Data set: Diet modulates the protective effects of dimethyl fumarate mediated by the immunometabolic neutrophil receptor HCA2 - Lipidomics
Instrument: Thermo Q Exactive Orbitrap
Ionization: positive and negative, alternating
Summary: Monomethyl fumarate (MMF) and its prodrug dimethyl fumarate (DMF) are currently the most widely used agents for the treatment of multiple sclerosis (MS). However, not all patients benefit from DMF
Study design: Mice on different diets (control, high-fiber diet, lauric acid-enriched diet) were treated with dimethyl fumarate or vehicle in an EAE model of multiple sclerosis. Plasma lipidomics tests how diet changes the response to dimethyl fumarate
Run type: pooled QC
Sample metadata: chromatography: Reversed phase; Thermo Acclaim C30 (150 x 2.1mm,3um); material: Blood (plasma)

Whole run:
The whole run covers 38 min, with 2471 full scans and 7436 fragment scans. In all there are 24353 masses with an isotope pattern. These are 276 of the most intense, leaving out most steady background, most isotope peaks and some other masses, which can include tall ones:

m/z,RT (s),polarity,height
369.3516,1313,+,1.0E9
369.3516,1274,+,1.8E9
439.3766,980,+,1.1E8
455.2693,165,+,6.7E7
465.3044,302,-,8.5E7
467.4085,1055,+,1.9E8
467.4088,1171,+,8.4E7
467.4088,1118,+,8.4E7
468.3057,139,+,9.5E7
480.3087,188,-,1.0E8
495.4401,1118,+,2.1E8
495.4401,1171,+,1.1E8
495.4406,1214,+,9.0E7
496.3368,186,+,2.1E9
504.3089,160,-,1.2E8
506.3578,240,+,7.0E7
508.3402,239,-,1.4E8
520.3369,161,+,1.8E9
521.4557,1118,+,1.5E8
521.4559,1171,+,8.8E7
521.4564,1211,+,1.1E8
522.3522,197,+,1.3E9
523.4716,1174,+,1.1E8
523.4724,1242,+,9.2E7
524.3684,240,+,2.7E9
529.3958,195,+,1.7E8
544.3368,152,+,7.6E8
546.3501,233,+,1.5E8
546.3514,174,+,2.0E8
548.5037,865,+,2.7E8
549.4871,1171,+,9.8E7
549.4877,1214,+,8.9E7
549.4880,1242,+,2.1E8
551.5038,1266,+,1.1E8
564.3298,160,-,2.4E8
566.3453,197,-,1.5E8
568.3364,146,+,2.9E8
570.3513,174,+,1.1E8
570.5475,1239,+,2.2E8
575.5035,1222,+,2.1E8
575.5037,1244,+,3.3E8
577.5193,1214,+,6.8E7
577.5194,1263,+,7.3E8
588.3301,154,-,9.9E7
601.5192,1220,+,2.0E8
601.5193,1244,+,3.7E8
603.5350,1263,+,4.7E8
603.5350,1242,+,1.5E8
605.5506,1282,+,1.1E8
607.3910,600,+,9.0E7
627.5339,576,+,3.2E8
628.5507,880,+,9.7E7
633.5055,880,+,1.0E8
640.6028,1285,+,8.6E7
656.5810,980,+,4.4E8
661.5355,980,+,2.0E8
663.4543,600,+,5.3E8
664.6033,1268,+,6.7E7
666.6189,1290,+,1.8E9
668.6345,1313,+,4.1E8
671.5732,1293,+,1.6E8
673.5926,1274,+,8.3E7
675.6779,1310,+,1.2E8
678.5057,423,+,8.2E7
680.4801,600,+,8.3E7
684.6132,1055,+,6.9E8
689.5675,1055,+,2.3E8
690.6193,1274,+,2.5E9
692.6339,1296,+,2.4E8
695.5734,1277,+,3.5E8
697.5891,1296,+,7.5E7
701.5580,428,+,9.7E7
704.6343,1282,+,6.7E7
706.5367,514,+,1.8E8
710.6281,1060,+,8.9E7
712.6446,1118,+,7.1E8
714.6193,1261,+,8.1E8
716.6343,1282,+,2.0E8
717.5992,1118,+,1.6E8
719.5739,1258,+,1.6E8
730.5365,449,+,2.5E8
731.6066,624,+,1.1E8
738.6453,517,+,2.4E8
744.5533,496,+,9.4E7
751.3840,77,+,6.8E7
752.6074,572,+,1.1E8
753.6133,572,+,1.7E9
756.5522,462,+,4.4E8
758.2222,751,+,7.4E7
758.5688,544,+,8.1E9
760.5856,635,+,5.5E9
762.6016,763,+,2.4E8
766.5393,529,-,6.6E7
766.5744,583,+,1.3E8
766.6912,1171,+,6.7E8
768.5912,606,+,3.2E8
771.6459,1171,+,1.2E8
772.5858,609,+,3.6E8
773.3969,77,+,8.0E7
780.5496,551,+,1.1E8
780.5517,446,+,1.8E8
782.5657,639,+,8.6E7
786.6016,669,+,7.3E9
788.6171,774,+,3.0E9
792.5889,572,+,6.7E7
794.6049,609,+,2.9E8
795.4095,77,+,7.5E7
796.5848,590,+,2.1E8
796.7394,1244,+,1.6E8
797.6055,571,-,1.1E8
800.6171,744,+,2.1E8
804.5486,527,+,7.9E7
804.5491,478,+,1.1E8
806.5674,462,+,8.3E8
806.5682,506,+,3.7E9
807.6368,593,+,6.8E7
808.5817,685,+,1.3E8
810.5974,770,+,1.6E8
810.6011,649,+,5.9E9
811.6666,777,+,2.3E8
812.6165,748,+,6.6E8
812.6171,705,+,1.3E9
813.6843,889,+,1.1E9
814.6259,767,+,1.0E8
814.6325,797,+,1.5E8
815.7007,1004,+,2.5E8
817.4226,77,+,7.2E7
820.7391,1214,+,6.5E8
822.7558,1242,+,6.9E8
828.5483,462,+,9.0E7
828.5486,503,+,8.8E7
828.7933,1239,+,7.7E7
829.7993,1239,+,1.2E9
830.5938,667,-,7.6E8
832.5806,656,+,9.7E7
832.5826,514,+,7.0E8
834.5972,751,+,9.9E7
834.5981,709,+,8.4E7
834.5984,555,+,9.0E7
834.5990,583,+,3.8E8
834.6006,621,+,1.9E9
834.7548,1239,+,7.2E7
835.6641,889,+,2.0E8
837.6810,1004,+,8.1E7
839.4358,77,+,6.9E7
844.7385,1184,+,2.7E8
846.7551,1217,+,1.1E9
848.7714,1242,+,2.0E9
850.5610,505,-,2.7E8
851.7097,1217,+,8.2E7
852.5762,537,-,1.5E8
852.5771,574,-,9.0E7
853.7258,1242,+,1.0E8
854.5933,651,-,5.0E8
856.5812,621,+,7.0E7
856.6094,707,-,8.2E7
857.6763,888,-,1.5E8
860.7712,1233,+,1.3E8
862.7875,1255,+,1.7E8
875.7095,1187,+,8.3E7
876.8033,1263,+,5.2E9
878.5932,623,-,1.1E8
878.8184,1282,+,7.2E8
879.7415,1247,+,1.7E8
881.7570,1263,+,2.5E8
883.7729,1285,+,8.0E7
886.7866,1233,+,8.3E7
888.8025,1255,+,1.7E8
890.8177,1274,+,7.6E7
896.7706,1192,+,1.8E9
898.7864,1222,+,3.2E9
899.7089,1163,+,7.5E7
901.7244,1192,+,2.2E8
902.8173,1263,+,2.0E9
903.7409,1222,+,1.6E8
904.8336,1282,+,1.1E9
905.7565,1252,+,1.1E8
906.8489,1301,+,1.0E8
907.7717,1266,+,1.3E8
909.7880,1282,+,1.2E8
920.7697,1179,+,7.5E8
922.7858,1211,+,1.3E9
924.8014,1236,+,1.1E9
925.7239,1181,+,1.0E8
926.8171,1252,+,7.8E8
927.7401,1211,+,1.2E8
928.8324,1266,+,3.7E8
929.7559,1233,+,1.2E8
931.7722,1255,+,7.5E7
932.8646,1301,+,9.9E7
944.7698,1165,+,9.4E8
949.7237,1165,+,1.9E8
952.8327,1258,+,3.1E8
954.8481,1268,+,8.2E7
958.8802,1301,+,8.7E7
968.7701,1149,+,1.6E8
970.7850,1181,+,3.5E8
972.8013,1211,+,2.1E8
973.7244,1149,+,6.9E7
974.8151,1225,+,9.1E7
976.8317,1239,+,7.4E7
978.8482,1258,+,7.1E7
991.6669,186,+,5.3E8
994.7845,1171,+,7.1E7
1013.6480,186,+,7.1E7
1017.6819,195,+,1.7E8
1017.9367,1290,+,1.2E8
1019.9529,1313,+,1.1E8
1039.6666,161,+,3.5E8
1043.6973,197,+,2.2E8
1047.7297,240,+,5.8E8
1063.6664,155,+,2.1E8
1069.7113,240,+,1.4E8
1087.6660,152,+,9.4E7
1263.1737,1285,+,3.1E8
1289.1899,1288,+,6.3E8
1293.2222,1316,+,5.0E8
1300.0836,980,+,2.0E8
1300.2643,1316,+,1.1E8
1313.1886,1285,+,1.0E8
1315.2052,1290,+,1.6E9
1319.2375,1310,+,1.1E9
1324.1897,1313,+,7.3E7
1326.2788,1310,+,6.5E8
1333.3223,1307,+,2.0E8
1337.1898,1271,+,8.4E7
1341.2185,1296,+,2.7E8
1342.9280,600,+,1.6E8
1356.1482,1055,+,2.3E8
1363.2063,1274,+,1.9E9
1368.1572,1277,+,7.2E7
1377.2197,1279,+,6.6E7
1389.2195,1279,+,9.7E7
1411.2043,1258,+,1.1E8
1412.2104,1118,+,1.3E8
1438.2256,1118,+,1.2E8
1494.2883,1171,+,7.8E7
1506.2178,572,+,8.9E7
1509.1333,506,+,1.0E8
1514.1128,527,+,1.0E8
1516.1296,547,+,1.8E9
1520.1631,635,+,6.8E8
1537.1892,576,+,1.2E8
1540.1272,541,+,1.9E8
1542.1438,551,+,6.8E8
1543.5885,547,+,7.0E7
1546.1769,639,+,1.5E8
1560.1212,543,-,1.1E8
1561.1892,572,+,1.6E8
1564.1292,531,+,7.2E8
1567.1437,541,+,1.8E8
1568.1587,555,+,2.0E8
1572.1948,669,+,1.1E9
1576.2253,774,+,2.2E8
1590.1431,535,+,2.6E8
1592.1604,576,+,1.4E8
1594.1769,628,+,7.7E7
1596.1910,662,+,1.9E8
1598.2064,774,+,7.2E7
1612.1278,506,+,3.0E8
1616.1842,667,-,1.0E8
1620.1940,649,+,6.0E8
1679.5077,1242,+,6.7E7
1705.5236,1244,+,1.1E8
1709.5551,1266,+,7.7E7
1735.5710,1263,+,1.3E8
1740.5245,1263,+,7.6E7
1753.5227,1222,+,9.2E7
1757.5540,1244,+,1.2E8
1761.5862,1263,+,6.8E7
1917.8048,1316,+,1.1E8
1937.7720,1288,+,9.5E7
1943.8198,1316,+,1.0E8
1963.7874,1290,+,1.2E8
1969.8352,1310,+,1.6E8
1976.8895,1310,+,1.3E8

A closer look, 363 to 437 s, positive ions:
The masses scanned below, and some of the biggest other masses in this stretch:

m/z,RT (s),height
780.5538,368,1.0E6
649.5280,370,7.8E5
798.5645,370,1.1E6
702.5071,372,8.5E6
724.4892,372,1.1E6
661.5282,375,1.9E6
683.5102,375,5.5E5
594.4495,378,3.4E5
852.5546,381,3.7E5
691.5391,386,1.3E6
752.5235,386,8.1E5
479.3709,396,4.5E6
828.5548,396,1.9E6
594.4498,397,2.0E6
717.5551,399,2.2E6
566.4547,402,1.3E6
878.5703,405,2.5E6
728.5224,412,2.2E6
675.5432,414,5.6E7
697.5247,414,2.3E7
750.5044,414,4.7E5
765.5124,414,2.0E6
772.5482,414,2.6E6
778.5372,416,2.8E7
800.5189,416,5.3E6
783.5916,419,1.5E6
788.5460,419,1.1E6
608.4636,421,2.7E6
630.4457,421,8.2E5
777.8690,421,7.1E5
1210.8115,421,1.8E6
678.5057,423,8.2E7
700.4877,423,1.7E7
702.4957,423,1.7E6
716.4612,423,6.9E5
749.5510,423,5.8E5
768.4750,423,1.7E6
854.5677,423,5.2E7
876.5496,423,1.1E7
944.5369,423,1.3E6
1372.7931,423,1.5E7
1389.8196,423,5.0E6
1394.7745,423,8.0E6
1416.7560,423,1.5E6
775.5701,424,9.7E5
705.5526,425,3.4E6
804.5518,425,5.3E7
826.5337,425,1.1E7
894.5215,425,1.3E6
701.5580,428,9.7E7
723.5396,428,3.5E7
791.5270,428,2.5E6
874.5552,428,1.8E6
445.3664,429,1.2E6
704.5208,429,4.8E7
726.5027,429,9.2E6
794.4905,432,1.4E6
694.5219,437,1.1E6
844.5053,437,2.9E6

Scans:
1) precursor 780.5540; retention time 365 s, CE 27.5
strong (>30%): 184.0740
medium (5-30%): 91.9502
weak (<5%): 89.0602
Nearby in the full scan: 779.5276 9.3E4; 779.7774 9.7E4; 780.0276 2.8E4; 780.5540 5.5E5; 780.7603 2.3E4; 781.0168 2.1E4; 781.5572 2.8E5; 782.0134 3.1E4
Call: phosphatidylcholine; PC 36:5; C44H78NO8P; [M+H]+.
Peak assignments:
- 184.0740 = C5H15NO4P+

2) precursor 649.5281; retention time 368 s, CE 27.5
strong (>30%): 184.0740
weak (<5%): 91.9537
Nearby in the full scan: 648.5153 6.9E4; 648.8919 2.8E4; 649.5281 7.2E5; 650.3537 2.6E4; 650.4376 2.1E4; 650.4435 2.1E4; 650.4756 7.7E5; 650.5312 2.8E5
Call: sphingomyelin; SM 30:0;O2; C35H73N2O6P; [M+H]+.
Peak assignments:
- 184.0740 = C5H15NO4P+

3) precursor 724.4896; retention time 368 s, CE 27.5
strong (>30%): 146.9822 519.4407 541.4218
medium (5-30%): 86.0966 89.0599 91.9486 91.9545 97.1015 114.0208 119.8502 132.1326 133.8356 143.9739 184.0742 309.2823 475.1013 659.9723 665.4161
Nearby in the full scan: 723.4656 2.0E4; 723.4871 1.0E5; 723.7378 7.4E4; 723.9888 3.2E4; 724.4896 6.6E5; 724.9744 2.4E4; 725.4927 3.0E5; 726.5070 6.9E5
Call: Likely formula C38H72NO8P ([M+Na]+, ion C38H72NNaO8P+). Class: Glycerophospholipids.
Peak assignments:
- 86.0966 = C5H12N+
- 97.1015 = C7H13+
- 146.9822 = C2H5NaO4P+
- 665.4161 = C35H63NaO8P+ (loss of C3H9N)

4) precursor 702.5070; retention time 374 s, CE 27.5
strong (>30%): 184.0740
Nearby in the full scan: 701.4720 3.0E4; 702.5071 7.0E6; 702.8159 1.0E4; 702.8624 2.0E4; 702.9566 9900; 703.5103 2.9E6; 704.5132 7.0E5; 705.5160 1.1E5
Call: Comes out with scan 3, and together they fit one molecule, C38H72NO8P, as [M+Na]+ there and [M+H]+ here. So this ion is probably C38H73NO8P+.
Peak assignments:
- 184.0740 = C5H15NO4P+

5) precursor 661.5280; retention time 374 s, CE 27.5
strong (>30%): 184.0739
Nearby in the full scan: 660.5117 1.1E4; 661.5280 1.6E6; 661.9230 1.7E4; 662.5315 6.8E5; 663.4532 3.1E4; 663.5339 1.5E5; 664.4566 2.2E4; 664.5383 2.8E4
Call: Lipid: SM 31:1;O2 (C36H73N2O6P, [M+H]+).
Peak assignments:
- 184.0739 = C5H15NO4P+

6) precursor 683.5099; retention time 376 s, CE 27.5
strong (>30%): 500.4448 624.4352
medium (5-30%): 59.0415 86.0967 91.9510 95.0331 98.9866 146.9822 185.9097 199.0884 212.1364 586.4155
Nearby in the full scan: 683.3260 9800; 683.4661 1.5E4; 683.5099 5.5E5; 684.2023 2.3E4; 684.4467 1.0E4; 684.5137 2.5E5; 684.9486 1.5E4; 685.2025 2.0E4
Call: Comes out with scan 5, and together they fit one molecule, C36H73N2O6P, as [M+H]+ there and [M+Na]+ here. The ion is then C36H73N2NaO6P+.
Peak assignments:
- 86.0967 = C5H12N+
- 146.9822 = C2H5NaO4P+
- 624.4352 = C33H64NNaO6P+ (loss of C3H9N)

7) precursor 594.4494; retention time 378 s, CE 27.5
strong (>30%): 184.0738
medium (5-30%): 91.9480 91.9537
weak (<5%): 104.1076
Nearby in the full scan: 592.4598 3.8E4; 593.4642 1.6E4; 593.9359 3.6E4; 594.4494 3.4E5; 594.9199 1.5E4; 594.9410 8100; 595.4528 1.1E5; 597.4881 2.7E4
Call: Lipid: LPC 23:0 (C31H64NO7P, [M+H]+).
Peak assignments:
- 104.1076 = C5H14NO+
- 184.0738 = C5H15NO4P+

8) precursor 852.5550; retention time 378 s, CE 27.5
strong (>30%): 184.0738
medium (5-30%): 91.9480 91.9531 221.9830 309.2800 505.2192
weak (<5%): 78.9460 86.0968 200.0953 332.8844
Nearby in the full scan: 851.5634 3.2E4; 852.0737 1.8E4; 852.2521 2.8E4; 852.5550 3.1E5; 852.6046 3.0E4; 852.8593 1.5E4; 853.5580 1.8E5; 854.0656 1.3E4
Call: Fragments are those of a phosphatidylcholine. Mass fits PC 42:11, C50H78NO8P, as [M+H]+.
Peak assignments:
- 86.0968 = C5H12N+
- 184.0738 = C5H15NO4P+
- 309.2800 = C20H37O2+

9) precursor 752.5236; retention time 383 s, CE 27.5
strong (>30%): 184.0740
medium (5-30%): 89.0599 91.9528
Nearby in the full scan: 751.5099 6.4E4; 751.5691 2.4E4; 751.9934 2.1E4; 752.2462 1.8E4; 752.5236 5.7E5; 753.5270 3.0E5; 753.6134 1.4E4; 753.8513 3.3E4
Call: Lipid: PC 34:5 (C42H74NO8P, [M+H]+).
Peak assignments:
- 184.0740 = C5H15NO4P+

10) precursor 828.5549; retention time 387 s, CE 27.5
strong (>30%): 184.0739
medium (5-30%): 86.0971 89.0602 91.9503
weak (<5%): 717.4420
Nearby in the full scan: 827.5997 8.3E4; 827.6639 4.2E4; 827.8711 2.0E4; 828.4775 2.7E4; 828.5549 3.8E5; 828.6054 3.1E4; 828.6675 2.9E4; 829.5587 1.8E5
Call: Level 3: PC 40:9 | C48H78NO8P | [M+H]+.
Peak assignments:
- 86.0971 = C5H12N+
- 184.0739 = C5H15NO4P+

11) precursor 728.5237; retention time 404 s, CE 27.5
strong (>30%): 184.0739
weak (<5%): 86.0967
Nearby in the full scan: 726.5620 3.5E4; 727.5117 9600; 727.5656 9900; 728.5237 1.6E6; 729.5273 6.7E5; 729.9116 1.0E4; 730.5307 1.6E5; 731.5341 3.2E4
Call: Lipid PC 32:3 (C40H74NO8P, [M+H]+); chains and positions are not fixed.
Peak assignments:
- 86.0967 = C5H12N+
- 184.0739 = C5H15NO4P+

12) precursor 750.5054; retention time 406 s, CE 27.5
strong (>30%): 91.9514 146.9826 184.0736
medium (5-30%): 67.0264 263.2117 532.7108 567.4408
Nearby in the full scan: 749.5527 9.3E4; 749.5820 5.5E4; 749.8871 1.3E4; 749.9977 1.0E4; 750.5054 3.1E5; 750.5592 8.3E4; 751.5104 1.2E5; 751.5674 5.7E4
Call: Appears at about the same time as scan 11, and together they fit one molecule, C40H74NO8P, as [M+H]+ there and [M+Na]+ here. The ion is then C40H74NNaO8P+.
Peak assignments:
- 146.9826 = C2H5NaO4P+

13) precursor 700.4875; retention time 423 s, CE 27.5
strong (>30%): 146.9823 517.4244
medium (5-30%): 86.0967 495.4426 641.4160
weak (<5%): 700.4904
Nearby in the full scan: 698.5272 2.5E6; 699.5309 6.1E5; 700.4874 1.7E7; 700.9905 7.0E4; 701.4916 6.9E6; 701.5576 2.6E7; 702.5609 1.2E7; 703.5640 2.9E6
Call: PC 28:0, C36H72NO8P, [M+Na]+ (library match). Sum composition; the individual chains are not resolved.
Peak assignments:
- 86.0967 = C5H12N+
- 146.9823 = C2H5NaO4P+
- 700.4904 = precursor

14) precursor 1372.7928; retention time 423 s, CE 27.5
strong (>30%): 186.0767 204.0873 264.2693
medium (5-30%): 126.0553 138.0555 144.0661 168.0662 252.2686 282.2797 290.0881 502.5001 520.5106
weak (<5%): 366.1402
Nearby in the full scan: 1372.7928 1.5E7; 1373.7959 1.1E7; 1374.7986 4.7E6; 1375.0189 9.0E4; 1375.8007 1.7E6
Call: Tentatively CCCCCCCCCCCCCC=CC(O)C(COC1OC(CO)C(OC2OC(CO)C(OC3OC(CO)C(O)C(O)C3NC(C)=O)C(OC3(C(=O)O)CC(O)C(NC(=O)CO)C(C(O)C(O)CO)O3)C2O)C(O)C1O)NC(=O)CCCCCCCCCCCCCCC or a related isomer (C65H117N3O27, [M+H]+). Class: Sphingolipids.
Candidates for C65H117N3O27 [M+H]+, with the chance of each:
- CCCCCCCCCCCCCC=CC(O)C(COC1OC(CO)C(OC2OC(CO)C(OC3OC(CO)C(O)C(O)C3NC(C)=O)C(OC3(C(=O)O)CC(O)C(NC(=O)CO)C(C(O)C(O)CO)O3)C2O)C(O)C1O)NC(=O)CCCCCCCCCCCCCCC, p=38%
- not listed, p=62%
Peak assignments:
- 126.0553 = C6H8NO2+
- 138.0555 = C7H8NO2+
- 144.0661 = C6H10NO3+
- 168.0662 = C8H10NO3+
- 186.0767 = C8H12NO4+
- 204.0873 = C8H14NO5+
- 252.2686 = C17H34N+
- 264.2693 = C18H34N+
- 282.2797 = C18H36NO+
- 290.0881 = C11H16NO8+
- 366.1402 = C14H24NO10+
- 502.5001 = C34H64NO+

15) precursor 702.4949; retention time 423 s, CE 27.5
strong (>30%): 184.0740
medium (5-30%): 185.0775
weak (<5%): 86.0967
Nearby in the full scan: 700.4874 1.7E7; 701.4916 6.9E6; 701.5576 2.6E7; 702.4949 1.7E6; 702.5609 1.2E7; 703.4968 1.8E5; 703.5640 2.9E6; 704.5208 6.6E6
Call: Tentative composition C36H72NNaO8P+. Class: Glycerophospholipids. The selected precursor is its M+2 isotope peak. The spectrum may be mixed.

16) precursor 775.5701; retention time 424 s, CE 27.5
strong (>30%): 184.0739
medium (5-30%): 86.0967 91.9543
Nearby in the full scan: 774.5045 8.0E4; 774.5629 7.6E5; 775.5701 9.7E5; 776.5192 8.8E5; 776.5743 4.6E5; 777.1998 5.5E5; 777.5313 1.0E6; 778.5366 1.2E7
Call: Likely formula C45H79N2O6P ([M+H]+, ion C45H80N2O6P+).
Peak assignments:
- 86.0967 = C5H12N+
- 184.0739 = C5H15NO4P+

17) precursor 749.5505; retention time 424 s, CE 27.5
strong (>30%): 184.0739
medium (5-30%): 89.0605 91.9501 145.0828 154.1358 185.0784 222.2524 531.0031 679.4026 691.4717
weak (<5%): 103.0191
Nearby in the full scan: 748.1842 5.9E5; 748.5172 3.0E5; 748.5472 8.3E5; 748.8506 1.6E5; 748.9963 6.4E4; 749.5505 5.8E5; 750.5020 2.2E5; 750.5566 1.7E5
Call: Probably PS O-34:1, C40H78NO9P, as [M+H]+. The selected precursor is its M+1 isotope peak.

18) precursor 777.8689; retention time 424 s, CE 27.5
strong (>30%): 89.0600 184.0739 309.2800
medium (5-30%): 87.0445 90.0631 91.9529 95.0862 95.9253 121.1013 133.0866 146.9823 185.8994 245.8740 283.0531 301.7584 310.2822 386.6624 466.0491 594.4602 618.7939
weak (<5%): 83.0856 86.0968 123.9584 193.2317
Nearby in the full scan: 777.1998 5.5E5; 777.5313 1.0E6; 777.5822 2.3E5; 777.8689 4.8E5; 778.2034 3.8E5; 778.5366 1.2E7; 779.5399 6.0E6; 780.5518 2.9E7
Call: Low-mass fragments fit 121.1013 C9H13+, 95.0862 C7H11+, 89.0600 C4H9O2+, 87.0445 C4H7O2+. The spectrum may be mixed.

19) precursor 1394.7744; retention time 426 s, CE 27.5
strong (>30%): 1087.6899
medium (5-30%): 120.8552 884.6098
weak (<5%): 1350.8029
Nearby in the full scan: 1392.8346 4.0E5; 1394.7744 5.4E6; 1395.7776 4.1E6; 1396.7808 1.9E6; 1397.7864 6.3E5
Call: Appears at about the same time as scan 14, and the two masses fit one molecule, C65H117N3O27, as [M+H]+ there and [M+Na]+ here. Tentatively CCCCCCCCCCCCCC=CC(O)C(COC1OC(CO)C(OC2OC(CO)C(OC3OC(CO)C(O)C(O)C3NC(C)=O)C(OC3(C(=O)O)CC(O)C(NC(=O)CO)C(C(O)C(O)CO)O3)C2O)C(O)C1O)NC(=O)CCCCCCCCCCCCCCC or a related isomer (C65H117N3O27, [M+Na]+).
Candidates for C65H117N3O27 [M+Na]+, with the chance of each:
- CCCCCCCCCCCCCC=CC(O)C(COC1OC(CO)C(OC2OC(CO)C(OC3OC(CO)C(O)C(O)C3NC(C)=O)C(OC3(C(=O)O)CC(O)C(NC(=O)CO)C(C(O)C(O)CO)O3)C2O)C(O)C1O)NC(=O)CCCCCCCCCCCCCCC, p=30%
- not listed, p=70%

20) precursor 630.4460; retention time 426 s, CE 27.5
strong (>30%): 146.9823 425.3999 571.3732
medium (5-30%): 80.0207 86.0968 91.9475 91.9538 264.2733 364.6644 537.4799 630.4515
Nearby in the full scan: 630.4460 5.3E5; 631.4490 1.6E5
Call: Likely formula C32H66NO7P ([M+Na]+, ion C32H66NNaO7P+). Class: Glycerophospholipids.
Peak assignments:
- 86.0968 = C5H12N+
- 146.9823 = C2H5NaO4P+
- 425.3999 = C27H53O3+
- 571.3732 = C29H57NaO7P+ (loss of C3H9N)
- 630.4515 = precursor

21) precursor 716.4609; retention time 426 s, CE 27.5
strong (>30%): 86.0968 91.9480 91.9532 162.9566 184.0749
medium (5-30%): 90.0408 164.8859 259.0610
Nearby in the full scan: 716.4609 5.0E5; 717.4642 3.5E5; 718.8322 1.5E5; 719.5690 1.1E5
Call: Comes out with scan 13, and the two masses fit one molecule, C36H72NO8P, as [M+Na]+ there and [M+K]+ here. Probably PC 28:0, C36H72NO8P, as [M+K]+. Another ion of the same compound would help confirm this.
Peak assignments:
- 86.0968 = C5H12N+
- 162.9566 = C2H5KO4P+

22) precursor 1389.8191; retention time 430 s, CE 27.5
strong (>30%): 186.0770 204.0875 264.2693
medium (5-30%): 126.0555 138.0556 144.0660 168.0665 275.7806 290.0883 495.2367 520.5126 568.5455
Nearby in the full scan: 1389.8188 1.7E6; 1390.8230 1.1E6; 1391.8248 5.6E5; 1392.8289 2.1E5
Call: Appears at about the same time as scan 14, and the two masses fit one molecule, C65H117N3O27, as [M+H]+ there and [M+NH4]+ here. Tentatively CCCCCCCCCCCCCC=CC(O)C(COC1OC(CO)C(OC2OC(CO)C(OC3OC(CO)C(O)C(O)C3NC(C)=O)C(OC3(C(=O)O)CC(O)C(NC(=O)CO)C(C(O)C(O)CO)O3)C2O)C(O)C1O)NC(=O)CCCCCCCCCCCCCCC or a related isomer (C65H117N3O27, [M+NH4]+).
Candidates for C65H117N3O27 [M+NH4]+, with the chance of each:
- CCCCCCCCCCCCCC=CC(O)C(COC1OC(CO)C(OC2OC(CO)C(OC3OC(CO)C(O)C(O)C3NC(C)=O)C(OC3(C(=O)O)CC(O)C(NC(=O)CO)C(C(O)C(O)CO)O3)C2O)C(O)C1O)NC(=O)CCCCCCCCCCCCCCC, p=17%
- not listed, p=83%
Peak assignments:
- 126.0555 = C6H8NO2+
- 138.0556 = C7H8NO2+
- 144.0660 = C6H10NO3+
- 168.0665 = C8H10NO3+
- 186.0770 = C8H12NO4+
- 204.0875 = C8H14NO5+
- 264.2693 = C18H34N+
- 290.0883 = C11H16NO8+

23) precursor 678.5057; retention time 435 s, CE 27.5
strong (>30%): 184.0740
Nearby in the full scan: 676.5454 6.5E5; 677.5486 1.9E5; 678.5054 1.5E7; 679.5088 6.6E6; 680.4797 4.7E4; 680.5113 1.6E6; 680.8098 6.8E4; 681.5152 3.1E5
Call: This mass peaks at the same time as that of scan 13, and the two masses fit one molecule, C36H72NO8P, as [M+Na]+ there and [M+H]+ here. Probably PC 28:0, C36H72NO8P, as [M+H]+.
Peak assignments:
- 184.0740 = C5H15NO4P+

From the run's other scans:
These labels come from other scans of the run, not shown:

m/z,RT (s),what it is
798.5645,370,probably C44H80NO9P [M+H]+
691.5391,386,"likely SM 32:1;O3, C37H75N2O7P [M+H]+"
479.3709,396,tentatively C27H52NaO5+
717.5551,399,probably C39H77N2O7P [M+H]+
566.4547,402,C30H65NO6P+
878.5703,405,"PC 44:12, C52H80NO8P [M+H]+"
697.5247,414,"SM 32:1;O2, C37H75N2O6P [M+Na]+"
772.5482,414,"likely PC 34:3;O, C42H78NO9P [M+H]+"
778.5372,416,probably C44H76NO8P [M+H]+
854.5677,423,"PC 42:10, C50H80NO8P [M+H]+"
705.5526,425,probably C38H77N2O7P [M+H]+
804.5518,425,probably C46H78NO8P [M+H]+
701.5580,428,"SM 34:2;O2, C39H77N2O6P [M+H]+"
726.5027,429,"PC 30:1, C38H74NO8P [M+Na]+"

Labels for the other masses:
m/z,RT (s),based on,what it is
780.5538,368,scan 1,"PC 36:5, C44H78NO8P [M+H]+"
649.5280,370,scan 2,"SM 30:0;O2, C35H73N2O6P [M+H]+"
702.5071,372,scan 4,probably C38H72NO8P [M+H]+
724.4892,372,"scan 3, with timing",probably [M+Na]+ of the molecule that gives 702.5071 (C38H72NO8P)
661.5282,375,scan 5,"SM 31:1;O2, C36H73N2O6P [M+H]+"
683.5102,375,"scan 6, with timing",probably [M+Na]+ of the molecule that gives 661.5282 (SM 31:1;O2)
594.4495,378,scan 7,"LPC 23:0, C31H64NO7P [M+H]+"
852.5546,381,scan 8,"PC 42:11, C50H78NO8P [M+H]+"
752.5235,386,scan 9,"PC 34:5, C42H74NO8P [M+H]+"
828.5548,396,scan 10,"PC 40:9, C48H78NO8P [M+H]+"
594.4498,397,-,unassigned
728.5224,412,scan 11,"PC 32:3, C40H74NO8P [M+H]+"
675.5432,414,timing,probably [M+H]+ of the molecule that gives 697.5247 (SM 32:1;O2)
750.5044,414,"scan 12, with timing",probably [M+Na]+ of the molecule that gives 728.5224 (PC 32:3)
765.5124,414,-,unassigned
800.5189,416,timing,probably [M+Na]+ of the molecule that gives 778.5372 (C44H76NO8P)
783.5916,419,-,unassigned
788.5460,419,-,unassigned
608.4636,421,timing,probably [M+H]+ of the molecule that gives 630.4457 (C32H66NO7P)
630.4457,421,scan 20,probably C32H66NO7P [M+Na]+
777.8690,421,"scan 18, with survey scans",probably an isotope peak of 777.2001
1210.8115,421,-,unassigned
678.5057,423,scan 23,"likely PC 28:0, C36H72NO8P [M+H]+"
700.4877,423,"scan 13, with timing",probably [M+Na]+ of the molecule that gives 678.5057 (likely PC 28:0)
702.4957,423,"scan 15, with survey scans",probably an isotope peak of 700.4877
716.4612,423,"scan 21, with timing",probably [M+K]+ of the molecule that gives 678.5057 (likely PC 28:0)
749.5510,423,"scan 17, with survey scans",probably an isotope peak of 748.5477
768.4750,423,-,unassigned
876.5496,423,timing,probably [M+Na]+ of the molecule that gives 854.5677 (PC 42:10)
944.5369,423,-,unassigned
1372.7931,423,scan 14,"tentatively CCCCCCCCCCCCCC=CC(O)C(COC1OC(CO)C(OC2OC(CO)C(OC3OC(CO)C(O)C(O)C3NC(C)=O)C(OC3(C(=O)O)CC(O)C(NC(=O)CO)C(C(O)C(O)CO)O3)C2O)C(O)C1O)NC(=O)CCCCCCCCCCCCCCC or an isomer, C65H117N3O27 [M+H]+"
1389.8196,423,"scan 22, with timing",probably [M+NH4]+ of the molecule that gives 1372.7931 (C65H117N3O27)
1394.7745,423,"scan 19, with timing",probably [M+Na]+ of the molecule that gives 1372.7931 (C65H117N3O27)
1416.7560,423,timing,probably [M+2Na-H]+ of the molecule that gives 1372.7931 (C65H117N3O27)
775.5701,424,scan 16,probably C45H79N2O6P [M+H]+
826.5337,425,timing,probably [M+Na]+ of the molecule that gives 804.5518 (C46H78NO8P)
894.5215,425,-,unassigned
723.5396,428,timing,probably [M+Na]+ of the molecule that gives 701.5580 (SM 34:2;O2)
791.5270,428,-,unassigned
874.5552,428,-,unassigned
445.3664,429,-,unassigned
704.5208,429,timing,probably [M+H]+ of the molecule that gives 726.5027 (PC 30:1)
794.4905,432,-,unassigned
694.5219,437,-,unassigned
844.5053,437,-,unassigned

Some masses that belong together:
- At 372 s, 2 masses probably come from one molecule, C38H72NO8P: 702.5071 [M+H]+ and 724.4892 [M+Na]+.
- At 375 s, 2 masses probably come from one molecule, SM 31:1;O2 (C36H73N2O6P): 661.5282 [M+H]+ and 683.5102 [M+Na]+.
- At 412 s, 2 masses probably come from one molecule, PC 32:3 (C40H74NO8P): 728.5224 [M+H]+ and 750.5044 [M+Na]+.
- At 414 s, 2 masses probably come from one molecule, SM 32:1;O2 (C37H75N2O6P): 697.5247 [M+Na]+ and 675.5432 [M+H]+.
- At 416 s, 2 masses probably come from one molecule, C44H76NO8P: 778.5372 [M+H]+ and 800.5189 [M+Na]+.
- At 421 s, 2 masses probably come from one molecule, C32H66NO7P: 630.4457 [M+Na]+ and 608.4636 [M+H]+.
- At 423 s, 3 masses probably come from one molecule, likely PC 28:0 (C36H72NO8P): 678.5057 [M+H]+, 700.4877 [M+Na]+ and 716.4612 [M+K]+.
- At 423 s, 2 masses probably come from one molecule, PC 42:10 (C50H80NO8P): 854.5677 [M+H]+ and 876.5496 [M+Na]+.
- At 423 s, 4 masses probably come from one molecule, tentatively CCCCCCCCCCCCCC=CC(O)C(COC1OC(CO)C(OC2OC(CO)C(OC3OC(CO)C(O)C(O)C3NC(C)=O)C(OC3(C(=O)O)CC(O)C(NC(=O)CO)C(C(O)C(O)CO)O3)C2O)C(O)C1O)NC(=O)CCCCCCCCCCCCCCC or an isomer (C65H117N3O27): 1372.7931 [M+H]+, 1394.7745 [M+Na]+, 1389.8196 [M+NH4]+ and 1416.7560 [M+2Na-H]+.
- At 425 s, 2 masses probably come from one molecule, C46H78NO8P: 804.5518 [M+H]+ and 826.5337 [M+Na]+.
- At 428 s, 2 masses probably come from one molecule, SM 34:2;O2 (C39H77N2O6P): 701.5580 [M+H]+ and 723.5396 [M+Na]+.
- At 429 s, 2 masses probably come from one molecule, PC 30:1 (C38H74NO8P): 726.5027 [M+Na]+ and 704.5208 [M+H]+.